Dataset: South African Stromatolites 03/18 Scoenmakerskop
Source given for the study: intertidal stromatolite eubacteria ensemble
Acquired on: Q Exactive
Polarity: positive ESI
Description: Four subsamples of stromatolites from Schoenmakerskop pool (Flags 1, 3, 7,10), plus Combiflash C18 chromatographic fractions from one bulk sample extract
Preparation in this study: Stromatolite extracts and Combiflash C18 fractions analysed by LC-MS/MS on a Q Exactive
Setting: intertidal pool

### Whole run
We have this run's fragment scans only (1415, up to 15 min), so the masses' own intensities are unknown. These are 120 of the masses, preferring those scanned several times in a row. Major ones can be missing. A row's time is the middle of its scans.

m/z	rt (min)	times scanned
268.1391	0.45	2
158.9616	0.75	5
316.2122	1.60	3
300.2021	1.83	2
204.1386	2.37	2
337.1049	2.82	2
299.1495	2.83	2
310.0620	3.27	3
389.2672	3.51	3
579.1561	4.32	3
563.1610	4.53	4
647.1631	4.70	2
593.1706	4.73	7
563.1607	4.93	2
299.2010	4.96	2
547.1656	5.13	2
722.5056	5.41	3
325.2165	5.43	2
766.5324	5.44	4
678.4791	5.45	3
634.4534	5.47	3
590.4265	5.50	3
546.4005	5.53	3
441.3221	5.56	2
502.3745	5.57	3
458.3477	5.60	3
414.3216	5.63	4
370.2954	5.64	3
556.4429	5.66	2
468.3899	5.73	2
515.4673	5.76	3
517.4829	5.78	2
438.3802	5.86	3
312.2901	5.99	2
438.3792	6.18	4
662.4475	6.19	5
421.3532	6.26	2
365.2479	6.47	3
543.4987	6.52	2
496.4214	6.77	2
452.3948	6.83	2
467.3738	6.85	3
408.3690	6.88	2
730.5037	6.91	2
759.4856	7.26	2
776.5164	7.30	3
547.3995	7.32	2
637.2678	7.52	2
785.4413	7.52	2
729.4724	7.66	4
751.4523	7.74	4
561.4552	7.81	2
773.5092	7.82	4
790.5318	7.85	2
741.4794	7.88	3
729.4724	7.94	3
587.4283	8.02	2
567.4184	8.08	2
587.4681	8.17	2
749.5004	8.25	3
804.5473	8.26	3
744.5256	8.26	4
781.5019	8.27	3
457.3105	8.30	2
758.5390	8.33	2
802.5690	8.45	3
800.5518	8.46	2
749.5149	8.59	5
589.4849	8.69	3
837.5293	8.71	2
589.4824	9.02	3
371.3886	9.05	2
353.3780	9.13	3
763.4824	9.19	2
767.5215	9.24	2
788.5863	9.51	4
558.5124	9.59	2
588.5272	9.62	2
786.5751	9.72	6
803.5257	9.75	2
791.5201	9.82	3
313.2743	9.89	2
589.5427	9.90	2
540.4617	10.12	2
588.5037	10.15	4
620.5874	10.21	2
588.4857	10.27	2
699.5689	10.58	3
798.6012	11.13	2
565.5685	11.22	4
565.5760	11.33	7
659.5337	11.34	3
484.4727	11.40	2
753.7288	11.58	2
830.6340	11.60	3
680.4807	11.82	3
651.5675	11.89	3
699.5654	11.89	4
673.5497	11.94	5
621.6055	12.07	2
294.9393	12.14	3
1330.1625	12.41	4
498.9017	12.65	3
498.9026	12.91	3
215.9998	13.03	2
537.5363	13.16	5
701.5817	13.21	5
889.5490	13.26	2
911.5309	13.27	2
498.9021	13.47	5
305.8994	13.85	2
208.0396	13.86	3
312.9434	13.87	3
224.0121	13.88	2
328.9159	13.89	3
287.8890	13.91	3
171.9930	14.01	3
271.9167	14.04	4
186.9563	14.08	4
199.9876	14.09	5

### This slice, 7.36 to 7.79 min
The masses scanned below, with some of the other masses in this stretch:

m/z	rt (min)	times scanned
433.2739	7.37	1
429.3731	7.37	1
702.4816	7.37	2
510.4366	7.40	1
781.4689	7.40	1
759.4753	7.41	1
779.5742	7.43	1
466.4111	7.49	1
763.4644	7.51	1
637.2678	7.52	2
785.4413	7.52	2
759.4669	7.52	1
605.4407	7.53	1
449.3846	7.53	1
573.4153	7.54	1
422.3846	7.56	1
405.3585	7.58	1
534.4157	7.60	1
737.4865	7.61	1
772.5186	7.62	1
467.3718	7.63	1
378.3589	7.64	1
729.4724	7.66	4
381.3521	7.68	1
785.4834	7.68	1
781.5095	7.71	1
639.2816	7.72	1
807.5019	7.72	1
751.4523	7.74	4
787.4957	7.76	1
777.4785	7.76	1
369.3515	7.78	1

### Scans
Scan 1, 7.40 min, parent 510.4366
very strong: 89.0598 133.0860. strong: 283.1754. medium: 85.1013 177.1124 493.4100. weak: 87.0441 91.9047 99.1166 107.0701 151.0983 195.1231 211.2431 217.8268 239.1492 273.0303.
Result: Likely formula C27H56O7 ([M+NH4]+, ion C27H60NO7+).
Candidates for C27H56O7 [M+NH4]+, with the chance of each:
CCCCCCCCCCCCCCCOCCOCCOCCOCCOCCOCCO (0.50)
other (0.50)
Peak assignments:
85.1013 C6H13+
195.1231 C8H19O5+
283.1754 C12H27O7+
493.4100 C27H57O7+ (loss of NH3)

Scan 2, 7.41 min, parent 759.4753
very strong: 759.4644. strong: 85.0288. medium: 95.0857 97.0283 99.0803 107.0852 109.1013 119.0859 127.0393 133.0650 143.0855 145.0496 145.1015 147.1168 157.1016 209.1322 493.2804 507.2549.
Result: By mass alone: 157.1016 C12H13+, 147.1168 C11H15+, 145.1015 C11H13+, 145.0496 C6H9O4+, 143.0855 C11H11+, 127.0393 C6H7O3+, 119.0859 C9H11+, 109.1013 C8H13+, 107.0852 C8H11+, 99.0803 C6H11O+, 97.0283 C5H5O2+, 95.0857 C7H11+, 85.0288 C4H5O2+. Formula candidates: C37H67N4O12+ 0.13. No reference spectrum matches.

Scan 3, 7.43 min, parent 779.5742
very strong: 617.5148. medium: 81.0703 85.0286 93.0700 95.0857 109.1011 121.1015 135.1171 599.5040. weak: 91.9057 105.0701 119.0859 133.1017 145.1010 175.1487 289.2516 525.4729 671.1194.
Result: By mass alone: 135.1171 C10H15+, 121.1015 C9H13+, 109.1011 C8H13+, 95.0857 C7H11+, 93.0700 C7H9+, 85.0286 C4H5O2+, 81.0703 C6H9+. No formula scored well. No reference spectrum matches.

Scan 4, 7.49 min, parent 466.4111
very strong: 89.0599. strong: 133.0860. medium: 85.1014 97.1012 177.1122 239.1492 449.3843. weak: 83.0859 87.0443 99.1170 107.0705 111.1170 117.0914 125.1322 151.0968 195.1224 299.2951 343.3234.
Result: [M+NH4]+ of C25H52O6; a weak lead is CCCCCCCCCCCCCCCOCCOCCOCCOCCOCCO or something close to it.
Peak assignments:
85.1014 C6H13+
97.1012 C7H13+
151.0968 C6H15O4+
239.1492 C10H23O6+
449.3843 C25H53O6+ (loss of NH3)

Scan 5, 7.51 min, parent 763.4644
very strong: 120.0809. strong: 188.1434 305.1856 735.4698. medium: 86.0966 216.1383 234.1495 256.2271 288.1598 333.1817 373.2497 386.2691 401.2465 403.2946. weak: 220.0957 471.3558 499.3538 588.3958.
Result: Likely formula C43H62N4O8 ([M+H]+, ion C43H63N4O8+). Class: Peptidomimetics.
Peak assignments:
86.0966 C5H12N+
120.0809 C8H10N+
188.1434 C13H18N+
216.1383 C14H18NO+
234.1495 C14H20NO2+
256.2271 C15H30NO2+
288.1598 C17H22NO3+
305.1856 C17H25N2O3+
333.1817 C18H25N2O4+
373.2497 C22H33N2O3+
386.2691 C24H36NO3+
403.2946 C24H39N2O3+
471.3558 C24H47N4O5+
499.3538 C30H47N2O4+
588.3958 C40H50N3O+
735.4698 C42H63N4O7+ (loss of CO)

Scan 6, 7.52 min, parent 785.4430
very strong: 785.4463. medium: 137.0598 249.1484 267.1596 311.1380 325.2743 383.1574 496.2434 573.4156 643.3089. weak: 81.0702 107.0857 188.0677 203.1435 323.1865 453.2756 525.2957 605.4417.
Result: By mass alone: 107.0857 C8H11+, 81.0702 C6H9+. No formula scored well. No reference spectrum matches.

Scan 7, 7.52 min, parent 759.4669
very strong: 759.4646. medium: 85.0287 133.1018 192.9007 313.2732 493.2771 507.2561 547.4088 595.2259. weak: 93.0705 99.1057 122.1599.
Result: Best ion formula, uncertain: C41H68NaO11+.
Peak assignments:
85.0287 C4H5O2+
93.0705 C7H9+
133.1018 C10H13+
313.2732 C19H37O3+
493.2771 C25H42NaO8+
507.2561 C25H40NaO9+
759.4646 C41H68NaO11+ precursor

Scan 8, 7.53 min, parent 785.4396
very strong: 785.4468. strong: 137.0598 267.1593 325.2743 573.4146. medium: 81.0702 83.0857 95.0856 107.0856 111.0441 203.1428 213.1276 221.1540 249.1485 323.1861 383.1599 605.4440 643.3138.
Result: By mass alone: 111.0441 C6H7O2+, 107.0856 C8H11+, 95.0856 C7H11+, 83.0857 C6H11+, 81.0702 C6H9+. No formula scored well. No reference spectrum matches.

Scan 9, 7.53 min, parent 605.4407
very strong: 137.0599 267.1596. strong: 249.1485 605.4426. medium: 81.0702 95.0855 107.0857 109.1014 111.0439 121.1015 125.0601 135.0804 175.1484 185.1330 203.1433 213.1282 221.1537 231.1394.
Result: Formula candidates: C36H61O7+ 0.52. Top candidate: [M+H]+ of C36H60O7. If C36H61O7+: fragments: 267.1596 C15H23O4+, 249.1485 C15H21O3+, 221.1537 C14H21O2+, 213.1282 C15H17O+, 203.1433 C14H19O+, 185.1330 C14H17+, 175.1484 C13H19+, 137.0599 C8H9O2+, 135.0804 C9H11O+, 125.0601 C7H9O2+, 121.1015 C9H13+, 111.0439 C6H7O2+, 109.1014 C8H13+, 107.0857 C8H11+, 95.0855 C7H11+, 81.0702 C6H9+. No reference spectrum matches.

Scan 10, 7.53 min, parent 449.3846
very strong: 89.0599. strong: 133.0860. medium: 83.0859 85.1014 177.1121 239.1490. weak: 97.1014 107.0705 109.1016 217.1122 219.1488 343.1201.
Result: Elutes with scan 4, and the two masses fit one molecule, C25H52O6, as [M+NH4]+ there and [M+H]+ here. [M+H]+ of C25H52O6; a weak lead is CCCCCCCCCCCCCCCOCCOCCOCCOCCOCCO or something close to it. Class: Organooxygen compounds.
Peak assignments:
83.0859 C6H11+
85.1014 C6H13+
97.1014 C7H13+
107.0705 C4H11O3+
239.1490 C10H23O6+

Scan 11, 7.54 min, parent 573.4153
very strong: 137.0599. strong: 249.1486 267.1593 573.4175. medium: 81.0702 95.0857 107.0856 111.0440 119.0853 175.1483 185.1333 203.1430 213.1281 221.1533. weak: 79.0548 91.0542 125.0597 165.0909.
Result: Best ion formula, uncertain: C35H57O6+.
Peak assignments:
79.0548 C6H7+
81.0702 C6H9+
91.0542 C7H7+
95.0857 C7H11+
107.0856 C8H11+
111.0440 C6H7O2+
119.0853 C9H11+
125.0597 C7H9O2+
137.0599 C8H9O2+
165.0909 C10H13O2+
175.1483 C13H19+
185.1333 C14H17+
203.1430 C14H19O+
213.1281 C15H17O+
221.1533 C14H21O2+
249.1486 C15H21O3+
267.1593 C15H23O4+
573.4175 C35H57O6+ precursor

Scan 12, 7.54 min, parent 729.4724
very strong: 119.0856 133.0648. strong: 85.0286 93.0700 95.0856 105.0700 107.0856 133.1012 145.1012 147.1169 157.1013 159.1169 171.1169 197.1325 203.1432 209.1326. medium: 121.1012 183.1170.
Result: Best ion formula, uncertain: C46H65O7+.
Peak assignments:
85.0286 C4H5O2+
93.0700 C7H9+
95.0856 C7H11+
105.0700 C8H9+
107.0856 C8H11+
119.0856 C9H11+
121.1012 C9H13+
133.0648 C9H9O+
133.1012 C10H13+
145.1012 C11H13+
147.1169 C11H15+
157.1013 C12H13+
159.1169 C12H15+
171.1169 C13H15+
183.1170 C14H15+
197.1325 C15H17+
203.1432 C14H19O+
209.1326 C16H17+

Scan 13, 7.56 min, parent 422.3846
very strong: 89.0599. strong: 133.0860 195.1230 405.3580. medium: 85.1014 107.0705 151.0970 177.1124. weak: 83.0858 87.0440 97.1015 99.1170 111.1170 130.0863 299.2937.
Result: [M+NH4]+ of C23H48O5; a weak lead is 2-[2-[2-(2-pentadecoxyethoxy)ethoxy]ethoxy]ethanol, CCCCCCCCCCCCCCCOCCOCCOCCOCCO or something close to it. Class: Organooxygen compounds.
Peak assignments:
85.1014 C6H13+
107.0705 C4H11O3+
151.0970 C6H15O4+
195.1230 C8H19O5+
405.3580 C23H49O5+ (loss of NH3)

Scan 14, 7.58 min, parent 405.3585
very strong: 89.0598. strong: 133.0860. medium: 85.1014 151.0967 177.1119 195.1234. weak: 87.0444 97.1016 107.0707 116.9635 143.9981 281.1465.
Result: Comes out with scan 13, and the two masses fit one molecule, C23H48O5, as [M+NH4]+ there and [M+H]+ here. [M+H]+ of C23H48O5; a weak lead is 2-[2-[2-(2-pentadecoxyethoxy)ethoxy]ethoxy]ethanol, CCCCCCCCCCCCCCCOCCOCCOCCOCCO or something close to it.
Peak assignments:
85.1014 C6H13+
87.0444 C4H7O2+
97.1016 C7H13+
107.0707 C4H11O3+
151.0967 C6H15O4+
195.1234 C8H19O5+

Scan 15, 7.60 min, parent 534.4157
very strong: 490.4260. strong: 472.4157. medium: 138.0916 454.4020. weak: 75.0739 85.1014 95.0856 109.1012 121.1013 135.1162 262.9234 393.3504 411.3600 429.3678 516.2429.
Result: Best ion formula, uncertain: C32H56NO5+.
Peak assignments:
138.0916 C8H12NO+
472.4157 C31H54NO2+ (loss of CH2O3)
490.4260 C31H56NO3+ (loss of CO2)

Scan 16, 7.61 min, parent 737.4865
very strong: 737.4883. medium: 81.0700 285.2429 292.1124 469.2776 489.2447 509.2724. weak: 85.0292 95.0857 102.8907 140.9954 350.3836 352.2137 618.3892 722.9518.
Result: By mass alone: 95.0857 C7H11+, 81.0700 C6H9+. No formula scored well. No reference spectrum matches.

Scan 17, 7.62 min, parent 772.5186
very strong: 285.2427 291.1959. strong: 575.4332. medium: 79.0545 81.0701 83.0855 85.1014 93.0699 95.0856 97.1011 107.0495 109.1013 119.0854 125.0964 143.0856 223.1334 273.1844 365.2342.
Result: By mass alone: 143.0856 C11H11+, 125.0964 C8H13O+, 119.0854 C9H11+, 109.1013 C8H13+, 107.0495 C7H7O+, 97.1011 C7H13+, 95.0856 C7H11+, 93.0699 C7H9+, 85.1014 C6H13+, 83.0855 C6H11+, 81.0701 C6H9+, 79.0545 C6H7+. No formula scored well. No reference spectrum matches.

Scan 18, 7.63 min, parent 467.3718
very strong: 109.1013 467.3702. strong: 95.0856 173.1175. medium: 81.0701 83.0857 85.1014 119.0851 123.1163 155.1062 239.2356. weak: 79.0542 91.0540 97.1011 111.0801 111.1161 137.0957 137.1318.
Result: By mass alone: 173.1175 C9H17O3+, 119.0851 C9H11+, 109.1013 C8H13+, 95.0856 C7H11+, 85.1014 C6H13+, 83.0857 C6H11+, 81.0701 C6H9+. No formula scored well. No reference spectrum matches.

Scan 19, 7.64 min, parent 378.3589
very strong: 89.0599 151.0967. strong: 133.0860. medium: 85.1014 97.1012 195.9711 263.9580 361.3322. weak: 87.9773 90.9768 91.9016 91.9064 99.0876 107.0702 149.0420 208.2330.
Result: [M+NH4]+ of C21H44O4; a weak lead is 2-[2-(2-pentadecoxyethoxy)ethoxy]ethanol, CCCCCCCCCCCCCCCOCCOCCOCCO or something close to it. Class: Organooxygen compounds.
Peak assignments:
85.1014 C6H13+
97.1012 C7H13+
151.0967 C6H15O4+
361.3322 C21H45O4+ (loss of NH3)

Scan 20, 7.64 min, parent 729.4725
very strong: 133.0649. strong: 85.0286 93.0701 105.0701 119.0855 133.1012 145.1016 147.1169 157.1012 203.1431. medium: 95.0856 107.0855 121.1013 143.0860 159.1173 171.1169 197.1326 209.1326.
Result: Likely formula C46H64O7 ([M+H]+, ion C46H65O7+).
Peak assignments:
85.0286 C4H5O2+
93.0701 C7H9+
95.0856 C7H11+
105.0701 C8H9+
107.0855 C8H11+
119.0855 C9H11+
121.1013 C9H13+
133.0649 C9H9O+
133.1012 C10H13+
143.0860 C11H11+
145.1016 C11H13+
147.1169 C11H15+
157.1012 C12H13+
159.1173 C12H15+
171.1169 C13H15+
197.1326 C15H17+
203.1431 C14H19O+
209.1326 C16H17+

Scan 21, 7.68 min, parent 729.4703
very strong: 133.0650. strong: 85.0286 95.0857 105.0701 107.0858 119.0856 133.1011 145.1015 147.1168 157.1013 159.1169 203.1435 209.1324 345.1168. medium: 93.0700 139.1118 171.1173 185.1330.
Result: Best ion formula, uncertain: C46H65O7+.
Peak assignments:
85.0286 C4H5O2+
93.0700 C7H9+
95.0857 C7H11+
105.0701 C8H9+
107.0858 C8H11+
119.0856 C9H11+
133.0650 C9H9O+
133.1011 C10H13+
139.1118 C9H15O+
145.1015 C11H13+
147.1168 C11H15+
157.1013 C12H13+
159.1169 C12H15+
171.1173 C13H15+
185.1330 C14H17+
203.1435 C14H19O+
209.1324 C16H17+

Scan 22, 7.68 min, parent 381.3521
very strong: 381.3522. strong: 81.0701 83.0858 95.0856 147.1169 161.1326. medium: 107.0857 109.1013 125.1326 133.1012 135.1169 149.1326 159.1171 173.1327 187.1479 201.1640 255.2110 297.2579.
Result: Ion formula C28H45+; adduct and structure open.
Peak assignments:
81.0701 C6H9+
83.0858 C6H11+
95.0856 C7H11+
107.0857 C8H11+
109.1013 C8H13+
125.1326 C9H17+
133.1012 C10H13+
135.1169 C10H15+
147.1169 C11H15+
149.1326 C11H17+
159.1171 C12H15+
161.1326 C12H17+
173.1327 C13H17+
187.1479 C14H19+
201.1640 C15H21+
255.2110 C19H27+
297.2579 C22H33+ (loss of C6H12)
381.3522 C28H45+ precursor

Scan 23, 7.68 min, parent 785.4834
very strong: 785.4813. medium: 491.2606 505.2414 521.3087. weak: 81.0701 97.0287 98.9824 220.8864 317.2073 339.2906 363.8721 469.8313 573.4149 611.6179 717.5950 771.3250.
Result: By mass alone: 97.0287 C5H5O2+, 81.0701 C6H9+. No formula scored well. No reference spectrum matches.

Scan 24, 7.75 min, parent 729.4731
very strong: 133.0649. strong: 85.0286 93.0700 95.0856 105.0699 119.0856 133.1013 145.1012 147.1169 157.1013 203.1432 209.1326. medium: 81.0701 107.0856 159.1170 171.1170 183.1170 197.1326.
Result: Best ion formula, uncertain: C46H65O7+.
Peak assignments:
81.0701 C6H9+
85.0286 C4H5O2+
93.0700 C7H9+
95.0856 C7H11+
105.0699 C8H9+
107.0856 C8H11+
119.0856 C9H11+
133.0649 C9H9O+
133.1013 C10H13+
145.1012 C11H13+
147.1169 C11H15+
157.1013 C12H13+
159.1170 C12H15+
171.1170 C13H15+
183.1170 C14H15+
197.1326 C15H17+
203.1432 C14H19O+
209.1326 C16H17+

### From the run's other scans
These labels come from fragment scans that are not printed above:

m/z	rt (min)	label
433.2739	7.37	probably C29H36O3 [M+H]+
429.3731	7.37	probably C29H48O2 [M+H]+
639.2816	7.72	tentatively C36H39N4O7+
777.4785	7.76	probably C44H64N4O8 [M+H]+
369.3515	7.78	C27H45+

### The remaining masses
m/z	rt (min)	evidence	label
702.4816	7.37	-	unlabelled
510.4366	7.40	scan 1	probably C27H56O7 [M+NH4]+
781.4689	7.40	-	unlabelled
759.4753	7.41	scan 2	unlabelled
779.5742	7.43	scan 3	unlabelled
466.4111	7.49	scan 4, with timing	probably [M+NH4]+ of the molecule that gives 449.3846 (tentatively CCCCCCCCCCCCCCCOCCOCCOCCOCCOCCO or an isomer), usually a lab contaminant
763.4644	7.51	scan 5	probably C43H62N4O8 [M+H]+
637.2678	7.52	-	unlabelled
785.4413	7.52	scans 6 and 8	unlabelled
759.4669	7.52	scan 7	tentatively C41H68NaO11+
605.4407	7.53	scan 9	unlabelled
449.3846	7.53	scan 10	tentatively CCCCCCCCCCCCCCCOCCOCCOCCOCCOCCO or an isomer, C25H52O6 [M+H]+, usually a lab contaminant
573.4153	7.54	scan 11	tentatively C35H57O6+
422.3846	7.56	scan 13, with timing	probably [M+NH4]+ of the molecule that gives 405.3585 (C23H48O5), usually a lab contaminant
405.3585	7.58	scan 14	tentatively 2-[2-[2-(2-pentadecoxyethoxy)ethoxy]ethoxy]ethanol or an isomer, C23H48O5 [M+H]+, usually a lab contaminant
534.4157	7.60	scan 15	tentatively C32H56NO5+
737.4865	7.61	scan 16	unlabelled
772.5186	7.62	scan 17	unlabelled
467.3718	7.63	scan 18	unlabelled
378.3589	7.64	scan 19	tentatively 2-[2-(2-pentadecoxyethoxy)ethoxy]ethanol or an isomer, C21H44O4 [M+NH4]+, usually a lab contaminant
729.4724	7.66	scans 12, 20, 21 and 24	probably C46H64O7 [M+H]+
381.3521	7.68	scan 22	C28H45+
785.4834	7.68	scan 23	unlabelled
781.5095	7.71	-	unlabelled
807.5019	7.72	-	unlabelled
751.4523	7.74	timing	probably [M+Na]+ of the molecule that gives 729.4724 (C46H64O7)
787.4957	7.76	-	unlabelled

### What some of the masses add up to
- At 7.53 min, 2 masses probably come from one molecule, tentatively CCCCCCCCCCCCCCCOCCOCCOCCOCCOCCO or an isomer (C25H52O6), usually a lab contaminant: 449.3846 [M+H]+ and 466.4111 [M+NH4]+.
- At 7.58 min, 2 masses probably come from one molecule, tentatively 2-[2-[2-(2-pentadecoxyethoxy)ethoxy]ethoxy]ethanol or an isomer (C23H48O5), usually a lab contaminant: 405.3585 [M+H]+ and 422.3846 [M+NH4]+.
- At 7.66 min, 2 masses probably come from one molecule, C46H64O7: 729.4724 [M+H]+ and 751.4523 [M+Na]+.